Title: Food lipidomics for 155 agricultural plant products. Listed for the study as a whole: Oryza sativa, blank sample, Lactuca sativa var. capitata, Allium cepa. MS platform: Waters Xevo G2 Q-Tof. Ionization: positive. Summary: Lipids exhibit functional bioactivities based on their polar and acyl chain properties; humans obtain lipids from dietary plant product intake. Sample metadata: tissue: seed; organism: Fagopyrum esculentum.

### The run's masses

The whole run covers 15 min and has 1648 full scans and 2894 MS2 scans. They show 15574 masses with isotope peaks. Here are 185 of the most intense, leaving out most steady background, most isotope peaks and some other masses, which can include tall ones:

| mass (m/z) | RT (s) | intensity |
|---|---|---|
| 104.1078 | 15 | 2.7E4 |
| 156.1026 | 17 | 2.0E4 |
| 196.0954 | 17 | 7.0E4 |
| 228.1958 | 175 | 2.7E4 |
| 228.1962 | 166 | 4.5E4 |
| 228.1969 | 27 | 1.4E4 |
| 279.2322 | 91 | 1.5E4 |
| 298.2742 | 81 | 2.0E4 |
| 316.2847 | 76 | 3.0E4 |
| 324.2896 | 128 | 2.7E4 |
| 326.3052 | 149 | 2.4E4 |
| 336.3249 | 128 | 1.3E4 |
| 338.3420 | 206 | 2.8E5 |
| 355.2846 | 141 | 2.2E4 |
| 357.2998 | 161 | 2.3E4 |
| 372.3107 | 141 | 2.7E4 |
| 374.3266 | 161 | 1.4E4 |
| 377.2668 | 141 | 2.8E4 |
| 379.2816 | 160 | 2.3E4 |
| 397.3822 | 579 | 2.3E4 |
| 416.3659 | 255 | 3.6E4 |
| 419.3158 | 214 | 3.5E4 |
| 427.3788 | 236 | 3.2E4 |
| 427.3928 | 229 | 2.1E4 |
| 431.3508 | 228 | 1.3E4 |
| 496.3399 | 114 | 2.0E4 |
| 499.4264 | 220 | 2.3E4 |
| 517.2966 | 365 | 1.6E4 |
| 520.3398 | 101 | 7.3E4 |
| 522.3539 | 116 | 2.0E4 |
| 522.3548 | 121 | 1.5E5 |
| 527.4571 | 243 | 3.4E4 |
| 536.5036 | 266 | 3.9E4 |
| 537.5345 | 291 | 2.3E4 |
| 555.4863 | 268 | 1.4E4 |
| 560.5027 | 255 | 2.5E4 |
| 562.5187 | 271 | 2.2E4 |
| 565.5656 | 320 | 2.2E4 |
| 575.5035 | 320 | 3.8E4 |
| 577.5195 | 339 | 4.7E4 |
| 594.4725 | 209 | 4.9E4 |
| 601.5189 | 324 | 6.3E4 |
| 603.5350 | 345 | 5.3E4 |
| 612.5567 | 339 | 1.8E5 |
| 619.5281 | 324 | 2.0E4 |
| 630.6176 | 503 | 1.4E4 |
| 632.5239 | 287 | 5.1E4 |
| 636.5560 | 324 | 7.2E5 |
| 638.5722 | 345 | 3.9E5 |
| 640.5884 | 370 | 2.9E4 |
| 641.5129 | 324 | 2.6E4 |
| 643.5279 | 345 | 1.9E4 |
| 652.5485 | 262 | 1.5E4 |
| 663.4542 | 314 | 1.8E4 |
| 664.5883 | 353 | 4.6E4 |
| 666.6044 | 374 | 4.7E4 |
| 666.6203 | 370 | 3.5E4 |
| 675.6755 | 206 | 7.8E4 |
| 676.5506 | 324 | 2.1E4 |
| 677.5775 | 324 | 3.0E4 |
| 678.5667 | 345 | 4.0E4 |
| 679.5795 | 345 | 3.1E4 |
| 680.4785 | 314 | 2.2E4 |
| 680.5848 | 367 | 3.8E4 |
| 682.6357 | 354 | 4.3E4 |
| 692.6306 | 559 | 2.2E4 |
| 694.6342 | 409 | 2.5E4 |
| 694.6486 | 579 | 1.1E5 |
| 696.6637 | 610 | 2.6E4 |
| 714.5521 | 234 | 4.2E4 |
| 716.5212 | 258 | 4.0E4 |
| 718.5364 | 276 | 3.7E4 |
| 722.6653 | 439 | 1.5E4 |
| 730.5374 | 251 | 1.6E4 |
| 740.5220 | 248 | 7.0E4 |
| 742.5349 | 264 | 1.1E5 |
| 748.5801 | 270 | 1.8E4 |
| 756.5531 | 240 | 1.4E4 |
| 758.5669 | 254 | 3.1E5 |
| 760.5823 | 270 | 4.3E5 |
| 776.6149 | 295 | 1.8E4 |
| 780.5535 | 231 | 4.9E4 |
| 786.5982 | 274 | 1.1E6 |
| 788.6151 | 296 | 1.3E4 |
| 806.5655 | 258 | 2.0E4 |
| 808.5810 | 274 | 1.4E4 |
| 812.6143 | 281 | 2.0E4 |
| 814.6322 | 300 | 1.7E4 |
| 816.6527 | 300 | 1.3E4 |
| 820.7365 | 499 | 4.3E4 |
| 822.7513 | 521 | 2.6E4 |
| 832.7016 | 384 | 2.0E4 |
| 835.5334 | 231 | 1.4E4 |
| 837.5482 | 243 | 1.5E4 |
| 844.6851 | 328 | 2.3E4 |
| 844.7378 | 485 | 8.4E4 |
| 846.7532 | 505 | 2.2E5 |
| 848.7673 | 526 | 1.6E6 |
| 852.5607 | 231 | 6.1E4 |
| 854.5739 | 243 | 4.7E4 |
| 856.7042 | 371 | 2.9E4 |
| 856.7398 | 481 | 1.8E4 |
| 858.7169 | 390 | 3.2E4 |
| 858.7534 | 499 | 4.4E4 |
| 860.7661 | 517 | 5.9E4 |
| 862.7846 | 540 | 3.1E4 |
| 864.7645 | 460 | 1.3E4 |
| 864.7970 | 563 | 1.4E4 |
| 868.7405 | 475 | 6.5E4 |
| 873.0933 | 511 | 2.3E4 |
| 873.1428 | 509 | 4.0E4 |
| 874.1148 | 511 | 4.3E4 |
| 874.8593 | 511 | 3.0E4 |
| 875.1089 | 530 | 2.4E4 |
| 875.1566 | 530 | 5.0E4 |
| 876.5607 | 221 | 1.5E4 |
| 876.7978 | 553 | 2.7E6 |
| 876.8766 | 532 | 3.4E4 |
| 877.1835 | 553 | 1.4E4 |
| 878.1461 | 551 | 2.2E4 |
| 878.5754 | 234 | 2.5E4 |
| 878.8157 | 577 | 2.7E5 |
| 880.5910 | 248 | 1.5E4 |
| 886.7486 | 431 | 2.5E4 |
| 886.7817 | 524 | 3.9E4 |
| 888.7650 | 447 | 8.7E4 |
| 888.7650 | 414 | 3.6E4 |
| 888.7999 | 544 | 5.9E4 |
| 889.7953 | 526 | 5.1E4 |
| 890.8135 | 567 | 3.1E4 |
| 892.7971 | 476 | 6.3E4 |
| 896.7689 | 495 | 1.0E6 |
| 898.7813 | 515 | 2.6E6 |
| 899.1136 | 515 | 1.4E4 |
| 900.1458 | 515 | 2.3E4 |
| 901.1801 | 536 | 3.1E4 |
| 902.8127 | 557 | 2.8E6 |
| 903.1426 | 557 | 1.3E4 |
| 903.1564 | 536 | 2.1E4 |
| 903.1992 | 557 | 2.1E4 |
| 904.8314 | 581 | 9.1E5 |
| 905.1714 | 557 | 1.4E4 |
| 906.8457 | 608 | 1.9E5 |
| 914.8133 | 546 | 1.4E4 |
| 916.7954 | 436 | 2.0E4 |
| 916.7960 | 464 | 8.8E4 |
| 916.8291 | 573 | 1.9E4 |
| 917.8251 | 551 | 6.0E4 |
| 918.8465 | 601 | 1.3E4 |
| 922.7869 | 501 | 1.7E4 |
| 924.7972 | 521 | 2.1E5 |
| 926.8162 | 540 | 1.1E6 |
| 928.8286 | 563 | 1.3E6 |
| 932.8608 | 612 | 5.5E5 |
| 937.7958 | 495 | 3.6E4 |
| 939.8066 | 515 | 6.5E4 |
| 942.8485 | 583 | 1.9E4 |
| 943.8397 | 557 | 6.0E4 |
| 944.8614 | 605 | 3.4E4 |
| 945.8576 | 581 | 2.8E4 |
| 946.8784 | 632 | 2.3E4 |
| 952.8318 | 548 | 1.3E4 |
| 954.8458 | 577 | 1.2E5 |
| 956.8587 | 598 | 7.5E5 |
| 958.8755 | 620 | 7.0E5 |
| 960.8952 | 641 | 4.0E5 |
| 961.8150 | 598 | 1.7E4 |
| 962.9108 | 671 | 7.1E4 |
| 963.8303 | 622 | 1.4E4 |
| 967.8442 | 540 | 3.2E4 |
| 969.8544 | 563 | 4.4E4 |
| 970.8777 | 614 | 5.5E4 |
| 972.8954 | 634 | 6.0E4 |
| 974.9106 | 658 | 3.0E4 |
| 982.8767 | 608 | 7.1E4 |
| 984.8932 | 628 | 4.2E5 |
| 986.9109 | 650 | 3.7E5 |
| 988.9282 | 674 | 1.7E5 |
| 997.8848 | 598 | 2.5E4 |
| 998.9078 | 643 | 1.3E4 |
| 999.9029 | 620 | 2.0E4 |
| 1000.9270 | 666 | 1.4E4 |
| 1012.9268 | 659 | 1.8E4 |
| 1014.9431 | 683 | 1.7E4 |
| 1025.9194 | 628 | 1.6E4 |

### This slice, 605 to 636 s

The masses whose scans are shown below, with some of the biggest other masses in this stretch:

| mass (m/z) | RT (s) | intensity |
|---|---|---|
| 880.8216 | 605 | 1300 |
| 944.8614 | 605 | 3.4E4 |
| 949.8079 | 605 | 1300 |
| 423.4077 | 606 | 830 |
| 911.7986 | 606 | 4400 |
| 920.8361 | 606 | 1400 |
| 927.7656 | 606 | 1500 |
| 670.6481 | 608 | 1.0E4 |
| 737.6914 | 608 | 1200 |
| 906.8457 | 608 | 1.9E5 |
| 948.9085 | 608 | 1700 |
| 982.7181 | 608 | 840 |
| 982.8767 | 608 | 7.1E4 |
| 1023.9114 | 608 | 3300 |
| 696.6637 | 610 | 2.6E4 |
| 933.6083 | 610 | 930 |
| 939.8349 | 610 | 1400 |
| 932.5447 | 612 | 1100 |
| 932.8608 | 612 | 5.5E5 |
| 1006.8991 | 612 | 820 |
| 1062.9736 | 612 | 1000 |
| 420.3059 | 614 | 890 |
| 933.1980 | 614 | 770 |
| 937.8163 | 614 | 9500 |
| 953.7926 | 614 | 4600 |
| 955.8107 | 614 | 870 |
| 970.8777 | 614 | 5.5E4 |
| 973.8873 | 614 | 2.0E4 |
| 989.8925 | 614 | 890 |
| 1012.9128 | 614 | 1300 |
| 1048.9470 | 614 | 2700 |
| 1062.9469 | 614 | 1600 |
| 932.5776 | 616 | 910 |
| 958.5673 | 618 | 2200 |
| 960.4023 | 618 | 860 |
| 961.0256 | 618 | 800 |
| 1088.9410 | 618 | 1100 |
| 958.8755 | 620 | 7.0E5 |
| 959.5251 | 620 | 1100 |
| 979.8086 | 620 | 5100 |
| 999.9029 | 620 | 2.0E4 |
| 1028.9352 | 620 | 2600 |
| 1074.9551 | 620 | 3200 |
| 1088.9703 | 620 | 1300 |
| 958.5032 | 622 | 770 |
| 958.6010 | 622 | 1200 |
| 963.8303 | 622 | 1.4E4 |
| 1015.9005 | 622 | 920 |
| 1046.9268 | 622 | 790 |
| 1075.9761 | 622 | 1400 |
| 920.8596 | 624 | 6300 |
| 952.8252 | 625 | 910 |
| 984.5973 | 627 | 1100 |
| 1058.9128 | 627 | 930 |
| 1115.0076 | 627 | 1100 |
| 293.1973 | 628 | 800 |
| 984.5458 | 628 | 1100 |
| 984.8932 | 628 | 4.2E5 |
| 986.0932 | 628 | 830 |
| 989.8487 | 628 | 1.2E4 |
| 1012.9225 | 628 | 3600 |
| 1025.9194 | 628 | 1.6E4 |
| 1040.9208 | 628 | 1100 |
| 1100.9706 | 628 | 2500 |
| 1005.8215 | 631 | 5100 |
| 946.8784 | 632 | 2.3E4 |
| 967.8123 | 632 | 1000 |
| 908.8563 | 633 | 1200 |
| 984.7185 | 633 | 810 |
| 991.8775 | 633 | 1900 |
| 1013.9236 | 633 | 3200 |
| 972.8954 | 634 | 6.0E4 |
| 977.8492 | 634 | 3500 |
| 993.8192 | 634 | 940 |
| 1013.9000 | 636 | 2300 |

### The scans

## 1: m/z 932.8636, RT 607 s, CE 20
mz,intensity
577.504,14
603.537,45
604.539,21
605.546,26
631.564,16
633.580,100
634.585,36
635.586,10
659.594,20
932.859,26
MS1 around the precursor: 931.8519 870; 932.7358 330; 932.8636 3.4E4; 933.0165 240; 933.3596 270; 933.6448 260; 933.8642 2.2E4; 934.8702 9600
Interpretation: [M+NH4]+ of TG 56:2, C59H110O6 (rule-based lipid annotation). Sum composition; the individual chains are not resolved.
Peak formulas, by exact mass: 603.537 C39H71O4+; 605.546 C39H73O4+; 631.564 C41H75O4+; 633.580 C41H77O4+; 659.594 C43H79O4+; 932.859 C59H114NO6+ precursor

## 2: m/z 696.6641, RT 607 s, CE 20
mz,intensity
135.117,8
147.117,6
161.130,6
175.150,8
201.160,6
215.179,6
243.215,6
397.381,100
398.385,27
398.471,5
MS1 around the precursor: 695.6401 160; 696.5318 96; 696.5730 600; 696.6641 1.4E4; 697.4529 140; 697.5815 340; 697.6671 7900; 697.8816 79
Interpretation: [M+NH4]+ of C47H82O2: SE 29:1/18:1, CCCCCCCCC=CCCCCCCCC(=O)OC1CCC2(C)C(=CCC3C2CCC2(C)C(C(C)CCC(CC)C(C)C)CCC32)C1, or an isomer much like it. Class: Steroids and steroid derivatives.
Peak formulas, by exact mass: 135.117 C10H15+; 147.117 C11H15+; 175.150 C13H19+; 215.179 C16H23+; 397.381 C29H49+
Possible structures for C47H82O2 [M+NH4]+ (probability): SE 29:1/18:1, CCCCCCCCC=CCCCCCCCC(=O)OC1CCC2(C)C(=CCC3C2CCC2(C)C(C(C)CCC(CC)C(C)C)CCC32)C1 38%; CCCCCC=CCC=CCCCCCCCC(=O)OC1CCCC2CCC3C4CCC(C(C)CCC(CC)C(C)C)C4(C)CCC3C21C 10%; CCCCCCCCC=CCCCCCCCC(=O)OCC1CCC2(C)C3CCC4(C)C(CCC4C(C)CCC(CC)C(C)C)C3=CCC12 (in silico) 3%; other 49%

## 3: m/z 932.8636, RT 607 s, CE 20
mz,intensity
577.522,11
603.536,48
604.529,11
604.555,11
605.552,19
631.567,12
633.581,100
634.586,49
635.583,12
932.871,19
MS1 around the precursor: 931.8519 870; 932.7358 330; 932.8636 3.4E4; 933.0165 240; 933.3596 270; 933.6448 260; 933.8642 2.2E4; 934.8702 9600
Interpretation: Level 3: TG 56:2 | C59H110O6 | [M+NH4]+. Only the total of carbons and double bonds is known.
Peak formulas, by exact mass: 577.522 C37H69O4+; 603.536 C39H71O4+; 604.529 C38H70NO4+; 604.555 C35H74NO6+; 605.552 C39H73O4+; 631.567 C41H75O4+; 633.581 C41H77O4+; 932.871 C59H114NO6+ precursor

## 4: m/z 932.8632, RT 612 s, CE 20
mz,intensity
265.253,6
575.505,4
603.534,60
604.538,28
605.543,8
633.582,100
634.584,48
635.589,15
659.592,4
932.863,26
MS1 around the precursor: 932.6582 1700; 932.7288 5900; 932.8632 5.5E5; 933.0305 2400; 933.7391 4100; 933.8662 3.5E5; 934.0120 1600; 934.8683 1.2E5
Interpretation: [M+NH4]+ of TG 56:2, C59H110O6 (rule-based lipid annotation). Sum composition; the individual chains are not resolved.
Peak formulas, by exact mass: 265.253 C18H33O+; 575.505 C37H67O4+; 603.534 C39H71O4+; 633.582 C41H77O4+; 659.592 C43H79O4+; 932.863 C59H114NO6+ precursor

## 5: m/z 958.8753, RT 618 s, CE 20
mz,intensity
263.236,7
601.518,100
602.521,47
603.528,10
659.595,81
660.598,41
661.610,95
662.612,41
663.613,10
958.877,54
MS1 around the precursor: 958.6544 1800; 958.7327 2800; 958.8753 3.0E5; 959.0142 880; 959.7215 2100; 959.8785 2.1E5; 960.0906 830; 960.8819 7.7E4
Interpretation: Composition C61H116NO6+; not identified further. Class: Glycerolipids.
Peak formulas, by exact mass: 263.236 C18H31O+; 601.518 C39H69O4+; 659.595 C43H79O4+; 660.598 C42H78NO4+; 661.610 C43H81O4+; 958.877 C61H116NO6+ precursor

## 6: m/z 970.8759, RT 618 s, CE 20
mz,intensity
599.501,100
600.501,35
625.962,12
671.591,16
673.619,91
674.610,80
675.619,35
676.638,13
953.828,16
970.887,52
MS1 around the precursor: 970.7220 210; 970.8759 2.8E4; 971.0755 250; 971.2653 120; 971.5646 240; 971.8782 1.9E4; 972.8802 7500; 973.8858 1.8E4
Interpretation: Composition C62H116NO6+; not identified further. Class: Glycerolipids.
Peak formulas, by exact mass: 599.501 C39H67O4+; 600.501 C38H66NO4+; 671.591 C44H79O4+; 674.610 C43H80NO4+; 970.887 C62H116NO6+ precursor

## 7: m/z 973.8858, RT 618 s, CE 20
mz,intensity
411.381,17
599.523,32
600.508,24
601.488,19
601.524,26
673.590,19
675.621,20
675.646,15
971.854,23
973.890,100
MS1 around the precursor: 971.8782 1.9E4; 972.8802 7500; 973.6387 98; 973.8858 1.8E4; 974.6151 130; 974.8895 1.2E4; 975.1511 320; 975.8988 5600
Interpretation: Composition C61H117N2O6+; not identified further. Another ion of the same compound would help confirm this.
Peak formulas, by exact mass: 411.381 C26H51O3+; 599.523 C36H71O6+; 601.524 C39H69O4+; 673.590 C42H77N2O4+; 675.621 C39H83N2O6+; 675.646 C43H83N2O3+; 973.890 C61H117N2O6+ precursor

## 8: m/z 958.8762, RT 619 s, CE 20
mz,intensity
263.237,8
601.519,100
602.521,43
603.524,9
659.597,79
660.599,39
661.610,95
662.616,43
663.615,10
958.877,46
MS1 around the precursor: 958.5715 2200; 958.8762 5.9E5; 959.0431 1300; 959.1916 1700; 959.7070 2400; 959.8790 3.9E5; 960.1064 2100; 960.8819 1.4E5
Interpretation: [M+NH4]+ of TG 58:3, C61H112O6 (rule-based lipid annotation).
Peak formulas, by exact mass: 263.237 C18H31O+; 601.519 C39H69O4+; 659.597 C43H79O4+; 661.610 C43H81O4+; 958.877 C61H116NO6+ precursor

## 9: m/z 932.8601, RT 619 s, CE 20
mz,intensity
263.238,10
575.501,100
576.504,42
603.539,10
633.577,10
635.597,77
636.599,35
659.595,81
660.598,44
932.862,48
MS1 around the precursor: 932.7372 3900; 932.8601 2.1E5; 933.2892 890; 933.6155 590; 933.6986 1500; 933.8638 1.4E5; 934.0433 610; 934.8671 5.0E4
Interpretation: Composition C59H114NO6+; not identified further. Class: Glycerolipids.
Peak formulas, by exact mass: 263.238 C18H31O+; 575.501 C37H67O4+; 603.539 C39H71O4+; 633.577 C41H77O4+; 635.597 C41H79O4+; 659.595 C43H79O4+; 660.598 C42H78NO4+; 932.862 C59H114NO6+ precursor

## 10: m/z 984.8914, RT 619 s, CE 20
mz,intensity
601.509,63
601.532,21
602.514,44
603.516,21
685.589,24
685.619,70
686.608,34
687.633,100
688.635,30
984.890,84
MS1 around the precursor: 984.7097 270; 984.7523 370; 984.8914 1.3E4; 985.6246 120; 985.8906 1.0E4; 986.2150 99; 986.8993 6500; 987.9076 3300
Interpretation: Composition C63H118NO6+; not identified further. Class: Glycerolipids.
Peak formulas, by exact mass: 602.514 C38H68NO4+; 685.619 C45H81O4+; 686.608 C44H80NO4+; 687.633 C45H83O4+; 984.890 C63H118NO6+ precursor

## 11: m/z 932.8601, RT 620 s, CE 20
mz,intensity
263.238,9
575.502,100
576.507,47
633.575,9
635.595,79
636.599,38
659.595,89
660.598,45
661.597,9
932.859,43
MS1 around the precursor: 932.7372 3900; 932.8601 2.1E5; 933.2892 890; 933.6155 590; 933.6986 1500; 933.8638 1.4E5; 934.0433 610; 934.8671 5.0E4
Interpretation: Composition C59H114NO6+; not identified further. Class: Glycerolipids.
Peak formulas, by exact mass: 263.238 C18H31O+; 575.502 C37H67O4+; 635.595 C41H79O4+; 659.595 C43H79O4+; 660.598 C42H78NO4+; 932.859 C59H114NO6+ precursor

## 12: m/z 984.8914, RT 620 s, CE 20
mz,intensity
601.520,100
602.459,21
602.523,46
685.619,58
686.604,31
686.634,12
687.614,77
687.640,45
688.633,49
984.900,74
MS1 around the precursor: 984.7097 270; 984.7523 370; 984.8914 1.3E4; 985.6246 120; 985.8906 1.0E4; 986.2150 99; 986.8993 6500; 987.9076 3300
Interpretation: Composition C63H118NO6+; not identified further. Class: Glycerolipids.
Peak formulas, by exact mass: 601.520 C39H69O4+; 686.604 C44H80NO4+; 686.634 C41H84NO6+; 984.900 C63H118NO6+ precursor

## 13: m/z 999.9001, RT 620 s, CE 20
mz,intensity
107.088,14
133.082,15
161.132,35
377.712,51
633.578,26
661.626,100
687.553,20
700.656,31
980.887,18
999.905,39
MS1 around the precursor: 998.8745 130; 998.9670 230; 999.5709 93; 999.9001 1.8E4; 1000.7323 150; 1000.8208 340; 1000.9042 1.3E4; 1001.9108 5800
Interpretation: Composition C63H119N2O6+; not identified further. Another ion of the same compound would help confirm this.
Peak formulas, by exact mass: 161.132 C12H17+; 661.626 C42H81N2O3+; 687.553 C43H75O6+; 700.656 C46H86NO3+; 999.905 C63H119N2O6+ precursor

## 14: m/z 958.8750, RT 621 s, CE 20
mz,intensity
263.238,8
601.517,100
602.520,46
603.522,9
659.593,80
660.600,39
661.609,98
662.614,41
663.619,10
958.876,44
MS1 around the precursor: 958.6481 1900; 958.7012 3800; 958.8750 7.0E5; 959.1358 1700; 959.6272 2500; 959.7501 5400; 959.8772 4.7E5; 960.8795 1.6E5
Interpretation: Composition C61H116NO6+; not identified further. Class: Glycerolipids.
Peak formulas, by exact mass: 263.238 C18H31O+; 601.517 C39H69O4+; 659.593 C43H79O4+; 661.609 C43H81O4+; 958.876 C61H116NO6+ precursor

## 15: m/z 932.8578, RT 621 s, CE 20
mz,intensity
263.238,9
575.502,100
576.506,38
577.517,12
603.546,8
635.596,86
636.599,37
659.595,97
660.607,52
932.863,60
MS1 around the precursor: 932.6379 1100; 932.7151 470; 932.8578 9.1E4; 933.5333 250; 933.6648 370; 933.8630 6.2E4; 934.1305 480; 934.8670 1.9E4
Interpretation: Composition C59H114NO6+; not identified further. Class: Glycerolipids.
Peak formulas, by exact mass: 263.238 C18H31O+; 575.502 C37H67O4+; 577.517 C37H69O4+; 635.596 C41H79O4+; 659.595 C43H79O4+; 932.863 C59H114NO6+ precursor

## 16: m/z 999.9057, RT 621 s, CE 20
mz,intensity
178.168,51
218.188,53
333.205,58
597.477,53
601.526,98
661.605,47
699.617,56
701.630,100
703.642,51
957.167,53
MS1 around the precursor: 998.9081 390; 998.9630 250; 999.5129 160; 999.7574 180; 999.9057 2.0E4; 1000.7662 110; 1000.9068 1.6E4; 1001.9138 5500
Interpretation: Composition C63H119N2O6+; not identified further. Another ion of the same compound would help confirm this.
Peak formulas, by exact mass: 601.526 C38H69N2O3+; 661.605 C38H81N2O6+

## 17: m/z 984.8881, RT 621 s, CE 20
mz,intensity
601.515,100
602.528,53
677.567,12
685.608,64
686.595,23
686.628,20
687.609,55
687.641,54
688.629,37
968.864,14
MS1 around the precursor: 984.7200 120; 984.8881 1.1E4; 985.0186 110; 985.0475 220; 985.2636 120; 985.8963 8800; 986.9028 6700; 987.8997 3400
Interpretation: Composition C63H118NO6+; not identified further. Class: Glycerolipids.
Peak formulas, by exact mass: 601.515 C39H69O4+; 677.567 C42H77O6+; 685.608 C45H81O4+; 686.628 C41H84NO6+; 688.629 C44H82NO4+; 968.864 C62H114NO6+

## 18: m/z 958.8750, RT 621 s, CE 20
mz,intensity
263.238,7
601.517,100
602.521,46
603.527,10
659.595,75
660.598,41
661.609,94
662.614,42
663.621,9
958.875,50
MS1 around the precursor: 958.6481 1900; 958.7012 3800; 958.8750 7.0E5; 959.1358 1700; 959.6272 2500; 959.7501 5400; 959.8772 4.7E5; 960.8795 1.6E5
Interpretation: Composition C61H116NO6+; not identified further. Class: Glycerolipids.
Peak formulas, by exact mass: 263.238 C18H31O+; 601.517 C39H69O4+; 659.595 C43H79O4+; 660.598 C42H78NO4+; 661.609 C43H81O4+; 958.875 C61H116NO6+ precursor

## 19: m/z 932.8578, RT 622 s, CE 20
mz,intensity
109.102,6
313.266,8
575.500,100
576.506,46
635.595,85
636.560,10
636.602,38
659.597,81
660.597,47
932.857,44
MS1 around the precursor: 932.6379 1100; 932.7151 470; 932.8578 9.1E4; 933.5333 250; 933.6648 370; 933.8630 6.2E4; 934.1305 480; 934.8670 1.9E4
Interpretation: Composition C59H114NO6+; not identified further. Class: Glycerolipids.
Peak formulas, by exact mass: 109.102 C8H13+; 575.500 C37H67O4+; 635.595 C41H79O4+; 636.560 C39H74NO5+; 659.597 C43H79O4+; 660.597 C42H78NO4+; 932.857 C59H114NO6+ precursor

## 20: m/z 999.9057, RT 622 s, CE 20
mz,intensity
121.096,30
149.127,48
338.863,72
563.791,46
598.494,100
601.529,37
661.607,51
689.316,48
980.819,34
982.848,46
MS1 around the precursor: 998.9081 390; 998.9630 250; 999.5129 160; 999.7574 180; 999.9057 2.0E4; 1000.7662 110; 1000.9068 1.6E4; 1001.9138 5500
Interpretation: Composition C63H119N2O6+; not identified further. Another ion of the same compound would help confirm this.
Peak formulas, by exact mass: 121.096 C4H13N2O2+; 149.127 C6H17N2O2+; 601.529 C38H69N2O3+

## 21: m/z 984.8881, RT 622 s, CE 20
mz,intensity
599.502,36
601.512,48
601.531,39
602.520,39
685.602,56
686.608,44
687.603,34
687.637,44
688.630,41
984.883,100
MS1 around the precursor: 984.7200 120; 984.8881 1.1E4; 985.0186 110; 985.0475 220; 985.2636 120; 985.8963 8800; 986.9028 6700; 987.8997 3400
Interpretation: Precursor ion composition C63H118NO6+; no structure assigned.
Peak formulas, by exact mass: 599.502 C39H67O4+; 602.520 C38H68NO4+; 686.608 C44H80NO4+; 688.630 C44H82NO4+

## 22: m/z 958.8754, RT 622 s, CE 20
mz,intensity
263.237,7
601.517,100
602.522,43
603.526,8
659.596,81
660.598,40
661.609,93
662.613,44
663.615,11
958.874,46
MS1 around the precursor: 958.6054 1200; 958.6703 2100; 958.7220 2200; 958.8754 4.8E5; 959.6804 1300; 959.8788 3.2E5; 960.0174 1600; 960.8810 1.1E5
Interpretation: Composition C61H116NO6+; not identified further. Class: Glycerolipids.
Peak formulas, by exact mass: 263.237 C18H31O+; 601.517 C39H69O4+; 659.596 C43H79O4+; 661.609 C43H81O4+; 958.874 C61H116NO6+ precursor

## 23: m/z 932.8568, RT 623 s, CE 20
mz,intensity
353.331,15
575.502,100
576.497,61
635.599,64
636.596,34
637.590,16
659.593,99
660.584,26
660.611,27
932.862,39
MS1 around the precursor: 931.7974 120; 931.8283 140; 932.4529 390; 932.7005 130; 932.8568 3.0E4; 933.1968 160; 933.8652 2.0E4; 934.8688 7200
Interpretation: Composition C59H114NO6+; not identified further. Class: Glycerolipids.
Peak formulas, by exact mass: 575.502 C37H67O4+; 576.497 C36H66NO4+; 635.599 C41H79O4+; 636.596 C40H78NO4+; 659.593 C43H79O4+; 660.611 C39H82NO6+; 932.862 C59H114NO6+ precursor

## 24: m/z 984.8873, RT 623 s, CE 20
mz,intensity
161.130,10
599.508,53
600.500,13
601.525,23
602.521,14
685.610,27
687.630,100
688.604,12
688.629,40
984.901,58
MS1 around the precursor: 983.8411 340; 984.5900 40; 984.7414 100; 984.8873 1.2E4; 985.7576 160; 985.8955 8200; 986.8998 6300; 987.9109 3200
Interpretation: Composition C63H118NO6+; not identified further. Class: Glycerolipids.
Peak formulas, by exact mass: 599.508 C39H67O4+; 600.500 C38H66NO4+; 685.610 C45H81O4+; 687.630 C45H83O4+; 688.629 C44H82NO4+; 984.901 C63H118NO6+ precursor

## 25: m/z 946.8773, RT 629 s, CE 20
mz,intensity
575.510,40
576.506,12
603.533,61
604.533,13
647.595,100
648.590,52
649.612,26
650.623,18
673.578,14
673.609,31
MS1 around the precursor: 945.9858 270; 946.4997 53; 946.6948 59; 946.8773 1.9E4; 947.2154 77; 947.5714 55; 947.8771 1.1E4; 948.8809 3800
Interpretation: Composition C60H116NO6+; not identified further. Class: Glycerolipids.
Peak formulas, by exact mass: 603.533 C39H71O4+; 647.595 C42H79O4+; 648.590 C41H78NO4+; 649.612 C42H81O4+; 673.609 C44H81O4+

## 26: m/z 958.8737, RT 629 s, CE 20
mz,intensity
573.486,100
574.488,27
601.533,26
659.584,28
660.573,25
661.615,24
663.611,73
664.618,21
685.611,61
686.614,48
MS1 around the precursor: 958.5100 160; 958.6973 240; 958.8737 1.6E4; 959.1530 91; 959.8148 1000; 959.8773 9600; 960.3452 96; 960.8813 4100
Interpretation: Composition C61H116NO6+; not identified further. Class: Glycerolipids.
Peak formulas, by exact mass: 573.486 C37H65O4+; 661.615 C43H81O4+; 664.618 C42H82NO4+; 685.611 C45H81O4+; 686.614 C44H80NO4+

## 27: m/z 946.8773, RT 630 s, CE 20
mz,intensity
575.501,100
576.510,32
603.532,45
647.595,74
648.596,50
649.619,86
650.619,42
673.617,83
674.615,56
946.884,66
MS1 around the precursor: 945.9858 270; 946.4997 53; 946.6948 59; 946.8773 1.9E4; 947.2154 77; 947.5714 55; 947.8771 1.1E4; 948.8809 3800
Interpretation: Composition C60H116NO6+; not identified further. Class: Glycerolipids.
Peak formulas, by exact mass: 575.501 C37H67O4+; 603.532 C39H71O4+; 647.595 C42H79O4+; 648.596 C41H78NO4+; 649.619 C42H81O4+; 673.617 C44H81O4+; 674.615 C43H80NO4+; 946.884 C60H116NO6+ precursor

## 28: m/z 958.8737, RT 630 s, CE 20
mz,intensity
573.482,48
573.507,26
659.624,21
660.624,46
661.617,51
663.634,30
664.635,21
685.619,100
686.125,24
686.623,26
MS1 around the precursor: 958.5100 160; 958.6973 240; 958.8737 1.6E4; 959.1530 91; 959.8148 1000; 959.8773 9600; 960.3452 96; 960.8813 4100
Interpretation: Composition C61H116NO6+; not identified further. Class: Glycerolipids.
Peak formulas, by exact mass: 573.482 C37H65O4+; 573.507 C34H69O6+; 659.624 C40H83O6+; 660.624 C43H82NO3+; 661.617 C43H81O4+; 663.634 C43H83O4+; 685.619 C45H81O4+

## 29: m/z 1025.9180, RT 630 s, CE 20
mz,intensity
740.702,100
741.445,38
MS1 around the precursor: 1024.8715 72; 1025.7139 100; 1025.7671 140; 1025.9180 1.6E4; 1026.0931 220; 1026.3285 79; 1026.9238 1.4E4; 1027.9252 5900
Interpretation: Composition C65H121N2O6+; not identified further. Another ion of the same compound would help confirm this.

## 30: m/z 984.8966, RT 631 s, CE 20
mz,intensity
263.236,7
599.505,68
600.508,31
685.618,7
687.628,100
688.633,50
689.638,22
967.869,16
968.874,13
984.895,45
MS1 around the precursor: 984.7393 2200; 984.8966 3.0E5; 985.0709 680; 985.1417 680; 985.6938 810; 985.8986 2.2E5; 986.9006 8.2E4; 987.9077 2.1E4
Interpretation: [M+NH4]+ of TG 60:4, C63H114O6 (rule-based lipid annotation).
Peak formulas, by exact mass: 263.236 C18H31O+; 599.505 C39H67O4+; 685.618 C45H81O4+; 687.628 C45H83O4+; 967.869 C63H115O6+; 984.895 C63H118NO6+ precursor

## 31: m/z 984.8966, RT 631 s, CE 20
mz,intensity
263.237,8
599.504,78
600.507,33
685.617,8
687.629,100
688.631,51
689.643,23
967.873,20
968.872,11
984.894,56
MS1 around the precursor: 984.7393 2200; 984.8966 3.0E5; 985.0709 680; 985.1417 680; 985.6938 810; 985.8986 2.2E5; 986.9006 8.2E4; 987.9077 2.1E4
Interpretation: Composition C63H118NO6+; not identified further. Class: Glycerolipids.
Peak formulas, by exact mass: 263.237 C18H31O+; 599.504 C39H67O4+; 685.617 C45H81O4+; 687.629 C45H83O4+; 688.631 C44H82NO4+; 689.643 C45H85O4+; 967.873 C63H115O6+; 968.872 C62H114NO6+; 984.894 C63H118NO6+ precursor

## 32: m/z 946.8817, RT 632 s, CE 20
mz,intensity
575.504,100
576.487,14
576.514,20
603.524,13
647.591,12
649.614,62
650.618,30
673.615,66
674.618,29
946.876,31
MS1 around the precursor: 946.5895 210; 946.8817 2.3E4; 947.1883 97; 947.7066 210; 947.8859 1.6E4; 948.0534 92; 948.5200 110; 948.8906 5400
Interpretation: Composition C60H116NO6+; not identified further. Class: Glycerolipids.
Peak formulas, by exact mass: 575.504 C37H67O4+; 576.514 C33H70NO6+; 647.591 C42H79O4+; 649.614 C42H81O4+; 673.615 C44H81O4+; 946.876 C60H116NO6+ precursor

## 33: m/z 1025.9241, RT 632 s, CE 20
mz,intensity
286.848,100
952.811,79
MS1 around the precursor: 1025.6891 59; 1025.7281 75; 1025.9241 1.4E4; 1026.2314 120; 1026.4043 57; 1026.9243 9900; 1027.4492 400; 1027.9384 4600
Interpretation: Ion formula probably C65H121N2O6+. Another ion of the same compound would help confirm this.

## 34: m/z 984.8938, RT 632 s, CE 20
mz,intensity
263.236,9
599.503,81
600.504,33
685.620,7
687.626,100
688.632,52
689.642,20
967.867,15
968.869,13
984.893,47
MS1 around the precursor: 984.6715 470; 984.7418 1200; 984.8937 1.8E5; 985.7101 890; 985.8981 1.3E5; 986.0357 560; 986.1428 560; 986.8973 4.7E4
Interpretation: Composition C63H118NO6+; not identified further. Class: Glycerolipids.
Peak formulas, by exact mass: 263.236 C18H31O+; 599.503 C39H67O4+; 687.626 C45H83O4+; 689.642 C45H85O4+; 967.867 C63H115O6+; 968.869 C62H114NO6+; 984.893 C63H118NO6+ precursor

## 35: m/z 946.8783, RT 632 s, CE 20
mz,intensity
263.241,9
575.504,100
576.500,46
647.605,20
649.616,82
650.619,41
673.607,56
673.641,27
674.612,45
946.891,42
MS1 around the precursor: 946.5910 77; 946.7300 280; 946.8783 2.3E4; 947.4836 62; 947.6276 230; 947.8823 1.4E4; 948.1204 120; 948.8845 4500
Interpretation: Composition C60H116NO6+; not identified further. Class: Glycerolipids.
Peak formulas, by exact mass: 575.504 C37H67O4+; 576.500 C36H66NO4+; 649.616 C42H81O4+; 673.607 C44H81O4+; 674.612 C43H80NO4+; 946.891 C60H116NO6+ precursor

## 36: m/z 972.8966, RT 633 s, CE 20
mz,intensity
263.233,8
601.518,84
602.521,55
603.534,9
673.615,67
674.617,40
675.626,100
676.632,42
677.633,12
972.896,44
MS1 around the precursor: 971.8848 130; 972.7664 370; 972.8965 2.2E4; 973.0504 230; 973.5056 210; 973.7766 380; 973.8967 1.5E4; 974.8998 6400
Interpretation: Lipid: TG 59:3 (C62H114O6, [M+NH4]+). Only the total of carbons and double bonds is known.
Peak formulas, by exact mass: 601.518 C39H69O4+; 603.534 C39H71O4+; 673.615 C44H81O4+; 675.626 C44H83O4+; 972.896 C62H118NO6+ precursor

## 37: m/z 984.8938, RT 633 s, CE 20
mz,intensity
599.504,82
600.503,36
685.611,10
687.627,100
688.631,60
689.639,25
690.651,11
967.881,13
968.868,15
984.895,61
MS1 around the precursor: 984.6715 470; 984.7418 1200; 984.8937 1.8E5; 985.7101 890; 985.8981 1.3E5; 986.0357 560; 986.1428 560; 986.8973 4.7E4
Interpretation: Composition C63H118NO6+; not identified further. Class: Glycerolipids.
Peak formulas, by exact mass: 599.504 C39H67O4+; 600.503 C38H66NO4+; 685.611 C45H81O4+; 687.627 C45H83O4+; 688.631 C44H82NO4+; 689.639 C45H85O4+; 968.868 C62H114NO6+; 984.895 C63H118NO6+ precursor

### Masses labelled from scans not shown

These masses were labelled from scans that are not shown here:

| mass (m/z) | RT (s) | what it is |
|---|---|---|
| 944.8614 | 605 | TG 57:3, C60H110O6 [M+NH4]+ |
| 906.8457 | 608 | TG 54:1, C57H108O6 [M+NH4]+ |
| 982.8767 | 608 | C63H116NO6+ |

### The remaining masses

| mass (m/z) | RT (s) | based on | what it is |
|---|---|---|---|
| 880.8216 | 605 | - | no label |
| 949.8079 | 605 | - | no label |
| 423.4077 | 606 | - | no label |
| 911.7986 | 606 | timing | probably [M+Na]+ of the molecule that gives 906.8457 (TG 54:1) |
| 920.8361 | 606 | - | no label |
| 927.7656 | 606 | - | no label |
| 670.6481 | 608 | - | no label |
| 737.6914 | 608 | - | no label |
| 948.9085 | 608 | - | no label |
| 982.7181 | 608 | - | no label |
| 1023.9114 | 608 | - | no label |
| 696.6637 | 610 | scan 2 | SE 29:1/18:1 or an isomer, C47H82O2 [M+NH4]+ |
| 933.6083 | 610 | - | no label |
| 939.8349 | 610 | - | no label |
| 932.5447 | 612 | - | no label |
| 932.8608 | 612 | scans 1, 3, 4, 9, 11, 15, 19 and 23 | TG 56:2, C59H110O6 [M+NH4]+ |
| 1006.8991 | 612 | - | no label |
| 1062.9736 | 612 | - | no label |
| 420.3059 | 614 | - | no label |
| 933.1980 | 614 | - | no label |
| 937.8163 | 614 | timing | probably [M+Na]+ of the molecule that gives 932.8608 (TG 56:2) |
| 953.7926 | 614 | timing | probably [M+K]+ of the molecule that gives 932.8608 (TG 56:2) |
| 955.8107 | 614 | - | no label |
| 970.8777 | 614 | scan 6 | C62H116NO6+ |
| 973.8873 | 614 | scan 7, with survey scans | probably an isotope peak of 970.8777, and not the ion that its scan alone suggests |
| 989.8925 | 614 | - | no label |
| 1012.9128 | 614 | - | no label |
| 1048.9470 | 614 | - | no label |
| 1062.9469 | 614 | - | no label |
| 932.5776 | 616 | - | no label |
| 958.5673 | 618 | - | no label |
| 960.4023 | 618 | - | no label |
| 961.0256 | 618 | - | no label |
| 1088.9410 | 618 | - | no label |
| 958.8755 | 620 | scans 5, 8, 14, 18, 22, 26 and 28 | TG 58:3, C61H112O6 [M+NH4]+ |
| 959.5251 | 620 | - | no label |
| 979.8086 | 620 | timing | probably [M+K]+ of the molecule that gives 958.8755 (TG 58:3) |
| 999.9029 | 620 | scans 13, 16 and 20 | probably C63H119N2O6+ |
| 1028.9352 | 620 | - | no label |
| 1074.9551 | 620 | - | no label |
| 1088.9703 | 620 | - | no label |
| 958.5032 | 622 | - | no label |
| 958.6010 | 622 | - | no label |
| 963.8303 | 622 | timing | probably [M+Na]+ of the molecule that gives 958.8755 (TG 58:3) |
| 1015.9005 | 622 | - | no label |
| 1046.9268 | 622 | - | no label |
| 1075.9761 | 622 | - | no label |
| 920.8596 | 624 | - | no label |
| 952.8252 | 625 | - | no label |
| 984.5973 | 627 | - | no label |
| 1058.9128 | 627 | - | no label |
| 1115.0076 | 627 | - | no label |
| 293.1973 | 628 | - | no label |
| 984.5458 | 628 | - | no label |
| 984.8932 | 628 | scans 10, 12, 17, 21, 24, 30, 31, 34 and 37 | TG 60:4, C63H114O6 [M+NH4]+ |
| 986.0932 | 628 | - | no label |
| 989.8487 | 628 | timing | probably [M+Na]+ of the molecule that gives 984.8932 (TG 60:4) |
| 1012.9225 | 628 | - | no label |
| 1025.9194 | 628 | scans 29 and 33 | probably C65H121N2O6+ |
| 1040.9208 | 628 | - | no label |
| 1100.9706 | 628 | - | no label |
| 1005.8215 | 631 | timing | probably [M+K]+ of the molecule that gives 984.8932 (TG 60:4) |
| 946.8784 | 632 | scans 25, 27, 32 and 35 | C60H116NO6+ |
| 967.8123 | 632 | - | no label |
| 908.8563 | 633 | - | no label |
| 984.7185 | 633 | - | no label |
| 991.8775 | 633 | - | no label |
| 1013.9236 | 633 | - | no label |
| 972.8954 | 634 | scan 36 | TG 59:3, C62H114O6 [M+NH4]+ |
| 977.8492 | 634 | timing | probably [M+Na]+ of the molecule that gives 972.8954 (TG 59:3) |
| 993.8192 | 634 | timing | probably [M+K]+ of the molecule that gives 972.8954 (TG 59:3) |
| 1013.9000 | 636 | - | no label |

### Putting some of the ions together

- At 608 s, 2 masses probably come from one molecule, TG 54:1 (C57H108O6): 906.8457 [M+NH4]+ and 911.7986 [M+Na]+.
- At 612 s, 3 masses probably come from one molecule, TG 56:2 (C59H110O6): 932.8608 [M+NH4]+, 937.8163 [M+Na]+ and 953.7926 [M+K]+.
- At 620 s, 3 masses probably come from one molecule, TG 58:3 (C61H112O6): 958.8755 [M+NH4]+, 963.8303 [M+Na]+ and 979.8086 [M+K]+.
- At 628 s, 3 masses probably come from one molecule, TG 60:4 (C63H114O6): 984.8932 [M+NH4]+, 989.8487 [M+Na]+ and 1005.8215 [M+K]+.
- At 634 s, 3 masses probably come from one molecule, TG 59:3 (C62H114O6): 972.8954 [M+NH4]+, 977.8492 [M+Na]+ and 993.8192 [M+K]+.